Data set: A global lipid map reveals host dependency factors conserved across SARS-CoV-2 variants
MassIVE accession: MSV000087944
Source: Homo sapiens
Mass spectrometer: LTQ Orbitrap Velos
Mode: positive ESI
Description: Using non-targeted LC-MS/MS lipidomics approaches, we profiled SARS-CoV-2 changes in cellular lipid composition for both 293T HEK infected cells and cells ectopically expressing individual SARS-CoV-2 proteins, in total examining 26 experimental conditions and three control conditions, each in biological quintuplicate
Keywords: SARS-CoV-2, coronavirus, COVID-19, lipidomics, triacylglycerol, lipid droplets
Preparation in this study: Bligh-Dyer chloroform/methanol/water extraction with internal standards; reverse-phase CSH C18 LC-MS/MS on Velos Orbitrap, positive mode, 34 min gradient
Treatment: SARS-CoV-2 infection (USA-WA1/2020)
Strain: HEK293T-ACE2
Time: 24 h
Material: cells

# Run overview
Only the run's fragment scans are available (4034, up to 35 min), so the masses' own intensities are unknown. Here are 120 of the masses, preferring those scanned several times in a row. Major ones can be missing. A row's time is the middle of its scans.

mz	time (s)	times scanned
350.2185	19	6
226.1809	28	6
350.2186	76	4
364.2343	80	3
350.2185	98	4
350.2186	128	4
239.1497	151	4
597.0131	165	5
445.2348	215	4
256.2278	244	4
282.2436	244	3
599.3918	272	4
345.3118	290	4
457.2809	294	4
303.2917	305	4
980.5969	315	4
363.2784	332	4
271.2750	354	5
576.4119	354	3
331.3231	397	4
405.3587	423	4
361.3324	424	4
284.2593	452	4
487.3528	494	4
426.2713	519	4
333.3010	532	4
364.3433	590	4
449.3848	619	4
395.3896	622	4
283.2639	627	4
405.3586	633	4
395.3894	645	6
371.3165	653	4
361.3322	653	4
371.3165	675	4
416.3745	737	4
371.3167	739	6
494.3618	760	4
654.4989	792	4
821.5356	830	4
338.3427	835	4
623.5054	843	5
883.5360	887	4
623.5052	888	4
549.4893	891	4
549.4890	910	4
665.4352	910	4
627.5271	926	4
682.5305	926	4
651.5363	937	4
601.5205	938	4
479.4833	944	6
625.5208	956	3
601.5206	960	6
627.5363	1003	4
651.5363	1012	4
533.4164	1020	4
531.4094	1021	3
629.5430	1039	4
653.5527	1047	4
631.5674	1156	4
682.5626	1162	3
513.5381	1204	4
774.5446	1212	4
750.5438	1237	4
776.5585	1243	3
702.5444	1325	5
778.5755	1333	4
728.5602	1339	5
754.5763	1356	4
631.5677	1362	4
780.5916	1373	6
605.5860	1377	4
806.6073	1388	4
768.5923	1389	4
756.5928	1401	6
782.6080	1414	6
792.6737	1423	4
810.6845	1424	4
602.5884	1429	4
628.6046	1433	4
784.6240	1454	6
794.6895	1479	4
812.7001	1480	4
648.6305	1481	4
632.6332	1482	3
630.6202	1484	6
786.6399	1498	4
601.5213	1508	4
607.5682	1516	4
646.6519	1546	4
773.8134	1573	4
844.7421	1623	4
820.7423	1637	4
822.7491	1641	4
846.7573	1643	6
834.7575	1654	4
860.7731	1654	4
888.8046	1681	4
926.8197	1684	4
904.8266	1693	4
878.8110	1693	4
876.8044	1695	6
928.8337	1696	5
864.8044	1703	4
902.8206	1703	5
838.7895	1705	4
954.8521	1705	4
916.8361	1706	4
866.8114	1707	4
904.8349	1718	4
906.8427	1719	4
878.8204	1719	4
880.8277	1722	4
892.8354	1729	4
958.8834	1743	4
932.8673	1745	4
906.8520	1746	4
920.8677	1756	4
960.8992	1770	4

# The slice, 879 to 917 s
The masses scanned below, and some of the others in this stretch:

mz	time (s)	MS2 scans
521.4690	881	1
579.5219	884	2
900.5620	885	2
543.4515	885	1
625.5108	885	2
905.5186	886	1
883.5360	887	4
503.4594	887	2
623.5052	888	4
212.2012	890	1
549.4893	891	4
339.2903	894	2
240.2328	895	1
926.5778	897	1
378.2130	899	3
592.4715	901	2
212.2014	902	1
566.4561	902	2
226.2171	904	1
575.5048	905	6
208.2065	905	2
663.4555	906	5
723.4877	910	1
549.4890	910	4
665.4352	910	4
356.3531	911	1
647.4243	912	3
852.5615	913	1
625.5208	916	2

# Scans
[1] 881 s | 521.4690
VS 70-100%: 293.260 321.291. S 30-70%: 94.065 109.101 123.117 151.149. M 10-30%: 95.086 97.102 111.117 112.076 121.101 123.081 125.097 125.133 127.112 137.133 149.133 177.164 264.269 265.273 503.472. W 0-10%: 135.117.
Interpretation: Tentative formulas, best first: C32H61N2O3+, score 0.74. If right, neutral C32H60N2O3, [M+H]+. Under C32H61N2O3+: assigned ions: 321.291 C20H37N2O+, 293.260 C18H33N2O+, 264.269 C18H34N+, 177.164 C13H21+, 151.149 C11H19+, 149.133 C11H17+, 137.133 C10H17+, 135.117 C10H15+, 127.112 C8H15O+, 125.133 C9H17+, 125.097 C8H13O+, 123.117 C9H15+, 123.081 C8H11O+, 121.101 C9H13+, 112.076 C6H10NO+, 111.117 C8H15+, 109.101 C8H13+, 97.102 C7H13+, 95.086 C7H11+, 94.065 C6H8N+.

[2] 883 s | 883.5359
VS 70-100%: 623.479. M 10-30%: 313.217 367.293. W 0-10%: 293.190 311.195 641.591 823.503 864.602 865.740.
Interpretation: Probably PI 38:6, C47H79O13P, as [M+H]+. This scan alone may not settle the call.
Peaks:
- 313.217: C21H29O2+
- 293.190: C21H25O+

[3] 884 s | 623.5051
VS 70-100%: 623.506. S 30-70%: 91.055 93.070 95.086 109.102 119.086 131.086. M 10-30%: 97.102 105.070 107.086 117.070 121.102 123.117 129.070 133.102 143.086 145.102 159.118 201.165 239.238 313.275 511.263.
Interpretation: Composition C41H67O4+; not identified further. Likely class: Glycerolipids.
Peaks:
- 623.506: precursor
- 313.275: C19H37O3+
- 239.238: C16H31O+
- 201.165: C15H21+
- 159.118: C12H15+
- 145.102: C11H13+
- 143.086: C11H11+
- 133.102: C10H13+
- 131.086: C10H11+
- 129.070: C10H9+
- 123.117: C9H15+
- 121.102: C9H13+
- 119.086: C9H11+
- 117.070: C9H9+
- 109.102: C8H13+
- 107.086: C8H11+
- 105.070: C8H9+
- 97.102: C7H13+
- 95.086: C7H11+
- 93.070: C7H9+
- 91.055: C7H7+

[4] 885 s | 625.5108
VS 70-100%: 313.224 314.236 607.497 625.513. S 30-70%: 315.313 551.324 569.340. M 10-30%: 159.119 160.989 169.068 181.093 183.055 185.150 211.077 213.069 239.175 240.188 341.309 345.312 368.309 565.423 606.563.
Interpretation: Ion formula probably C41H67O4+. What was isolated is the M+2 isotope of that ion.

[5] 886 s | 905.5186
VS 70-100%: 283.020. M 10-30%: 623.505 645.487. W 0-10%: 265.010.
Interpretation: Appears at about the same time as scan 2, and the two masses fit one molecule, C47H79O13P, as [M+H]+ there and [M+Na]+ here. Lipid PI 38:6 (C47H79O13P, [M+Na]+); chains and positions are not fixed.
Peaks:
- 283.020: C6H13NaO9P+
- 265.010: C6H11NaO8P+

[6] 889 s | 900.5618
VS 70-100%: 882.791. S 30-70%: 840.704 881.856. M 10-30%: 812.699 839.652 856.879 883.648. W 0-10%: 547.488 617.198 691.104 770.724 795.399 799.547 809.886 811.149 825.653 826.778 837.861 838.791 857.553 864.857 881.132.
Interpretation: Ion formula probably C47H83NO13P+. Another ion of the same compound would help confirm this. Some main peaks are unassigned, so the spectrum may be mixed.

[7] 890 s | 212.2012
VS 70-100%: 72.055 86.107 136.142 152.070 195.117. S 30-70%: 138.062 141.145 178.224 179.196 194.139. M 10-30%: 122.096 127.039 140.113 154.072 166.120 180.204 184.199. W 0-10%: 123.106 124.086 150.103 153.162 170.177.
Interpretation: Ion formula probably C13H26NO+. Some main peaks are unassigned, so the spectrum may be mixed.

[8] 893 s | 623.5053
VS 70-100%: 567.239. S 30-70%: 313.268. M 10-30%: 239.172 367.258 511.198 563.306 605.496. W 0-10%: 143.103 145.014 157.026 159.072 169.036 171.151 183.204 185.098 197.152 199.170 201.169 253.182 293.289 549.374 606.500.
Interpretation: Ion formula probably C41H67O4+. Some main peaks are unassigned, so the spectrum may be mixed.

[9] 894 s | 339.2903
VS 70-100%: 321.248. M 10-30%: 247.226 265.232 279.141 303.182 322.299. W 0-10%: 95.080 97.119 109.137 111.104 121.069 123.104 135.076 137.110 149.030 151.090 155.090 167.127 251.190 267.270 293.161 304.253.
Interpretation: Composition C21H39O3+; not identified further. This scan alone may not settle the call. Some main peaks are unassigned, so the spectrum may be mixed.

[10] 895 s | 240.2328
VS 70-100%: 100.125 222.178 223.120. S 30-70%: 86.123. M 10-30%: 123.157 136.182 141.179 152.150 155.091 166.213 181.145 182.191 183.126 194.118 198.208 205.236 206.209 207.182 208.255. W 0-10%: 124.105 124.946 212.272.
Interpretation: Ion formula probably C15H30NO+. Some main peaks are unassigned, so the spectrum may be mixed.

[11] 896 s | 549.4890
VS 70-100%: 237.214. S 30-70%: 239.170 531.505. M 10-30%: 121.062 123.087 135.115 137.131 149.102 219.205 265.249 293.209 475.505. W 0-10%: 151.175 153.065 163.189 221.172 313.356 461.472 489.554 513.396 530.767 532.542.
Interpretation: Composition C35H65O4+; not identified further. This scan alone may not settle the call. Some main peaks are unassigned, so the spectrum may be mixed.

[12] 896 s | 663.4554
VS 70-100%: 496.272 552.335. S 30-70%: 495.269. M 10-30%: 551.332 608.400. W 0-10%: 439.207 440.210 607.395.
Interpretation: Likely Tris(2,4-di-tert-butylphenyl)phosphate, CC(C)(C)c1ccc(OP(=O)(Oc2ccc(C(C)(C)C)cc2C(C)(C)C)Oc2ccc(C(C)(C)C)cc2C(C)(C)C)c(C(C)(C)C)c1 (C42H63O4P, [M+H]+).

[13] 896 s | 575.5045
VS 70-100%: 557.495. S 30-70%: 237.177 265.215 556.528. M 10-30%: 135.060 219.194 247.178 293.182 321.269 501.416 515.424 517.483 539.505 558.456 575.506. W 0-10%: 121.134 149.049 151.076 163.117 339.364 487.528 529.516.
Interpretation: Ion formula probably C37H67O4+.

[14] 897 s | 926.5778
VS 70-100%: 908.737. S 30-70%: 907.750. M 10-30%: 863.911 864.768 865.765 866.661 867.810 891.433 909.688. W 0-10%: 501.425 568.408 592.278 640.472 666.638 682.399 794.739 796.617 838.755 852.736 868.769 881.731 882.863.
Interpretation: Ion formula probably C49H85NO13P+. Some main peaks are unassigned, so the spectrum may be mixed.

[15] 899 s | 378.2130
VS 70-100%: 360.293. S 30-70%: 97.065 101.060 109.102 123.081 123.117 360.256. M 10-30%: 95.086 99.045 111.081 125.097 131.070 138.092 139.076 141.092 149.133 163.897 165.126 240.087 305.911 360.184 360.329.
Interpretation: Ion formula probably C17H32NO8+. The call may need more than this one scan.
Ranked candidates for C17H28O8 [M+NH4]+:
- 0.11 C(OCC(COCC1CO1)(COCC1CO1)COCC1CO1)C1CO1
- 0.89 other
Peaks:
- 149.133: C11H17+
- 141.092: C8H13O2+
- 139.076: C8H11O2+
- 131.070: C6H11O3+
- 125.097: C8H13O+
- 123.117: C9H15+
- 123.081: C8H11O+
- 111.081: C7H11O+
- 109.102: C8H13+
- 101.060: C5H9O2+
- 99.045: C5H7O2+
- 97.065: C6H9O+
- 95.086: C7H11+

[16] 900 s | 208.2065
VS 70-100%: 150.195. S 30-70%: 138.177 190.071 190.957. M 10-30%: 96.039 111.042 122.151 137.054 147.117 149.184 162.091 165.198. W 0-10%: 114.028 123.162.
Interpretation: Ion formula probably C14H26N+. Some main peaks are unassigned, so the spectrum may be mixed.

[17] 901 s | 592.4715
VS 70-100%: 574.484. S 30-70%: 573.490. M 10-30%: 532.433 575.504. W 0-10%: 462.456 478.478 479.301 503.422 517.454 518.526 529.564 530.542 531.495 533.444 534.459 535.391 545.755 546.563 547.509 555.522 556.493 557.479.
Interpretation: Composition C32H67NO6P+; not identified further. This scan alone may not settle the call. Some main peaks are unassigned, so the spectrum may be mixed.

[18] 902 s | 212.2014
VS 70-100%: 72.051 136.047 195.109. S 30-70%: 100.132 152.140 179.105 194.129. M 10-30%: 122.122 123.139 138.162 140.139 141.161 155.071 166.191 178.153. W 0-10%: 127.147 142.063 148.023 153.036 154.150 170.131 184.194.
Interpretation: Ion formula probably C13H26NO+. Some main peaks are unassigned, so the spectrum may be mixed.

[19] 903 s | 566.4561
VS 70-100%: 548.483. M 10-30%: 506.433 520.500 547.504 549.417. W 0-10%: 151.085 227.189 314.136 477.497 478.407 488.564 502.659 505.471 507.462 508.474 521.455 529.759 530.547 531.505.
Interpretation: Composition C30H65NO6P+; not identified further. This scan alone may not settle the call. Some main peaks are unassigned, so the spectrum may be mixed.

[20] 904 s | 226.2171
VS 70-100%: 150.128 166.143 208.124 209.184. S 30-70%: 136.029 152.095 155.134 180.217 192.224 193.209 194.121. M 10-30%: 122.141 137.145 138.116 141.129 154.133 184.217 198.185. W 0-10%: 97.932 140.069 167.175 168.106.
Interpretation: Ion formula probably C14H28NO+. This scan alone may not settle the call. Some main peaks are unassigned, so the spectrum may be mixed.

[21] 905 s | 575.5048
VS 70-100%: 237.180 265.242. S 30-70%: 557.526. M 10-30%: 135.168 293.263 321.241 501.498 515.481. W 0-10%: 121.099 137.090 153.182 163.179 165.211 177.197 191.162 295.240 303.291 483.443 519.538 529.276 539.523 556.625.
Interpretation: Ion formula probably C37H67O4+. Some main peaks are unassigned, so the spectrum may be mixed.

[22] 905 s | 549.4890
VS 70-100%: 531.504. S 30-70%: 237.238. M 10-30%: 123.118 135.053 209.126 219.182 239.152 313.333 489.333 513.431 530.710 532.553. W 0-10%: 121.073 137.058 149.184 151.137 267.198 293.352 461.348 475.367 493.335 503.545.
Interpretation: Composition C35H65O4+; not identified further. This scan alone may not settle the call. Some main peaks are unassigned, so the spectrum may be mixed.

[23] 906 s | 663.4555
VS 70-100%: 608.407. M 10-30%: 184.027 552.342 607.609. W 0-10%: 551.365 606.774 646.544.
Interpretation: Composition C42H64O4P+; not identified further. This scan alone may not settle the call. Some main peaks are unassigned, so the spectrum may be mixed.

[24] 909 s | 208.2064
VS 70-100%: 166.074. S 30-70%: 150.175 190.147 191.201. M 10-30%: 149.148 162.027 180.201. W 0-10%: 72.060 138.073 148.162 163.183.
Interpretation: Ion formula probably C14H26N+. Some main peaks are unassigned, so the spectrum may be mixed.

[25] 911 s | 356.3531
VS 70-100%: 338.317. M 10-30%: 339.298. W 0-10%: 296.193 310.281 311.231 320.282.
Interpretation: Ion formula probably C22H46NO2+.

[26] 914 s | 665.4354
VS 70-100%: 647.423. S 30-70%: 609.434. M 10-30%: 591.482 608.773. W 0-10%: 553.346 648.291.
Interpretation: Tentative formulas, best first: C43H57N2O4+, score 0.32.

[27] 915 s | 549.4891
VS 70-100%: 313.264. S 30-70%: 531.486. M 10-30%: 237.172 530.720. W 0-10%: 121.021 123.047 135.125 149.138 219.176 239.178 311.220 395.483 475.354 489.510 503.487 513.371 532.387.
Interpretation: Ion formula probably C35H65O4+. Some main peaks are unassigned, so the spectrum may be mixed.

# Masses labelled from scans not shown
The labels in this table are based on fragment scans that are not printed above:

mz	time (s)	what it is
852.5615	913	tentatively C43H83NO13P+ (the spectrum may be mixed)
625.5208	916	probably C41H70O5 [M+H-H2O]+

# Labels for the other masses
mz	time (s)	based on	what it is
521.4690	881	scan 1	unknown
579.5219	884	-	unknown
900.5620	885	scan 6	tentatively C47H83NO13P+ (the spectrum may be mixed)
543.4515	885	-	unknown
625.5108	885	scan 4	perhaps an isotope peak of C41H67O4+
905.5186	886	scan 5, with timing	probably [M+Na]+ of the molecule that gives 883.5360 (likely PI 38:6)
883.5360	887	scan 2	likely PI 38:6, C47H79O13P [M+H]+
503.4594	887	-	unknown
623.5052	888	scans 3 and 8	C41H67O4+
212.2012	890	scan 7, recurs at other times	tentatively C13H26NO+ (the spectrum may be mixed) (perhaps background, or a peak's tail)
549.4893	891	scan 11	probably C35H65O4+ (the spectrum may be mixed)
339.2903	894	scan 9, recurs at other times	probably C21H39O3+ (the spectrum may be mixed) (perhaps background, or a peak's tail)
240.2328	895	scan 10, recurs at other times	tentatively C15H30NO+ (the spectrum may be mixed) (perhaps background, or a peak's tail)
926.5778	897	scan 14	tentatively C49H85NO13P+ (the spectrum may be mixed)
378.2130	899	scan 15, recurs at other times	tentatively C17H32NO8+ (perhaps background, or a peak's tail)
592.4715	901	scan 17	probably C32H67NO6P+ (the spectrum may be mixed)
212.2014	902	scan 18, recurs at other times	tentatively C13H26NO+ (the spectrum may be mixed) (perhaps background, or a peak's tail)
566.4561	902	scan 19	probably C30H65NO6P+ (the spectrum may be mixed)
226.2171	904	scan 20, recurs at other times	tentatively C14H28NO+ (the spectrum may be mixed) (perhaps background, or a peak's tail)
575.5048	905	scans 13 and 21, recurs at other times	tentatively C37H67O4+ (perhaps background, or a peak's tail)
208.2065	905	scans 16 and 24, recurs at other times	tentatively C14H26N+ (the spectrum may be mixed) (perhaps background, or a peak's tail)
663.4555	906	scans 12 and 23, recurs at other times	likely Tris(2,4-di-tert-butylphenyl)phosphate, C42H63O4P [M+H]+, usually a lab contaminant (perhaps background, or a peak's tail)
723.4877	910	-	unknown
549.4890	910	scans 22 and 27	probably C35H65O4+ (the spectrum may be mixed)
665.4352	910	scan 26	unknown
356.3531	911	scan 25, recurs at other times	tentatively C22H46NO2+ (perhaps background, or a peak's tail)
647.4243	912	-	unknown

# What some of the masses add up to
- At 887 s, 2 masses probably come from one molecule, likely PI 38:6 (C47H79O13P): 883.5360 [M+H]+ and 905.5186 [M+Na]+.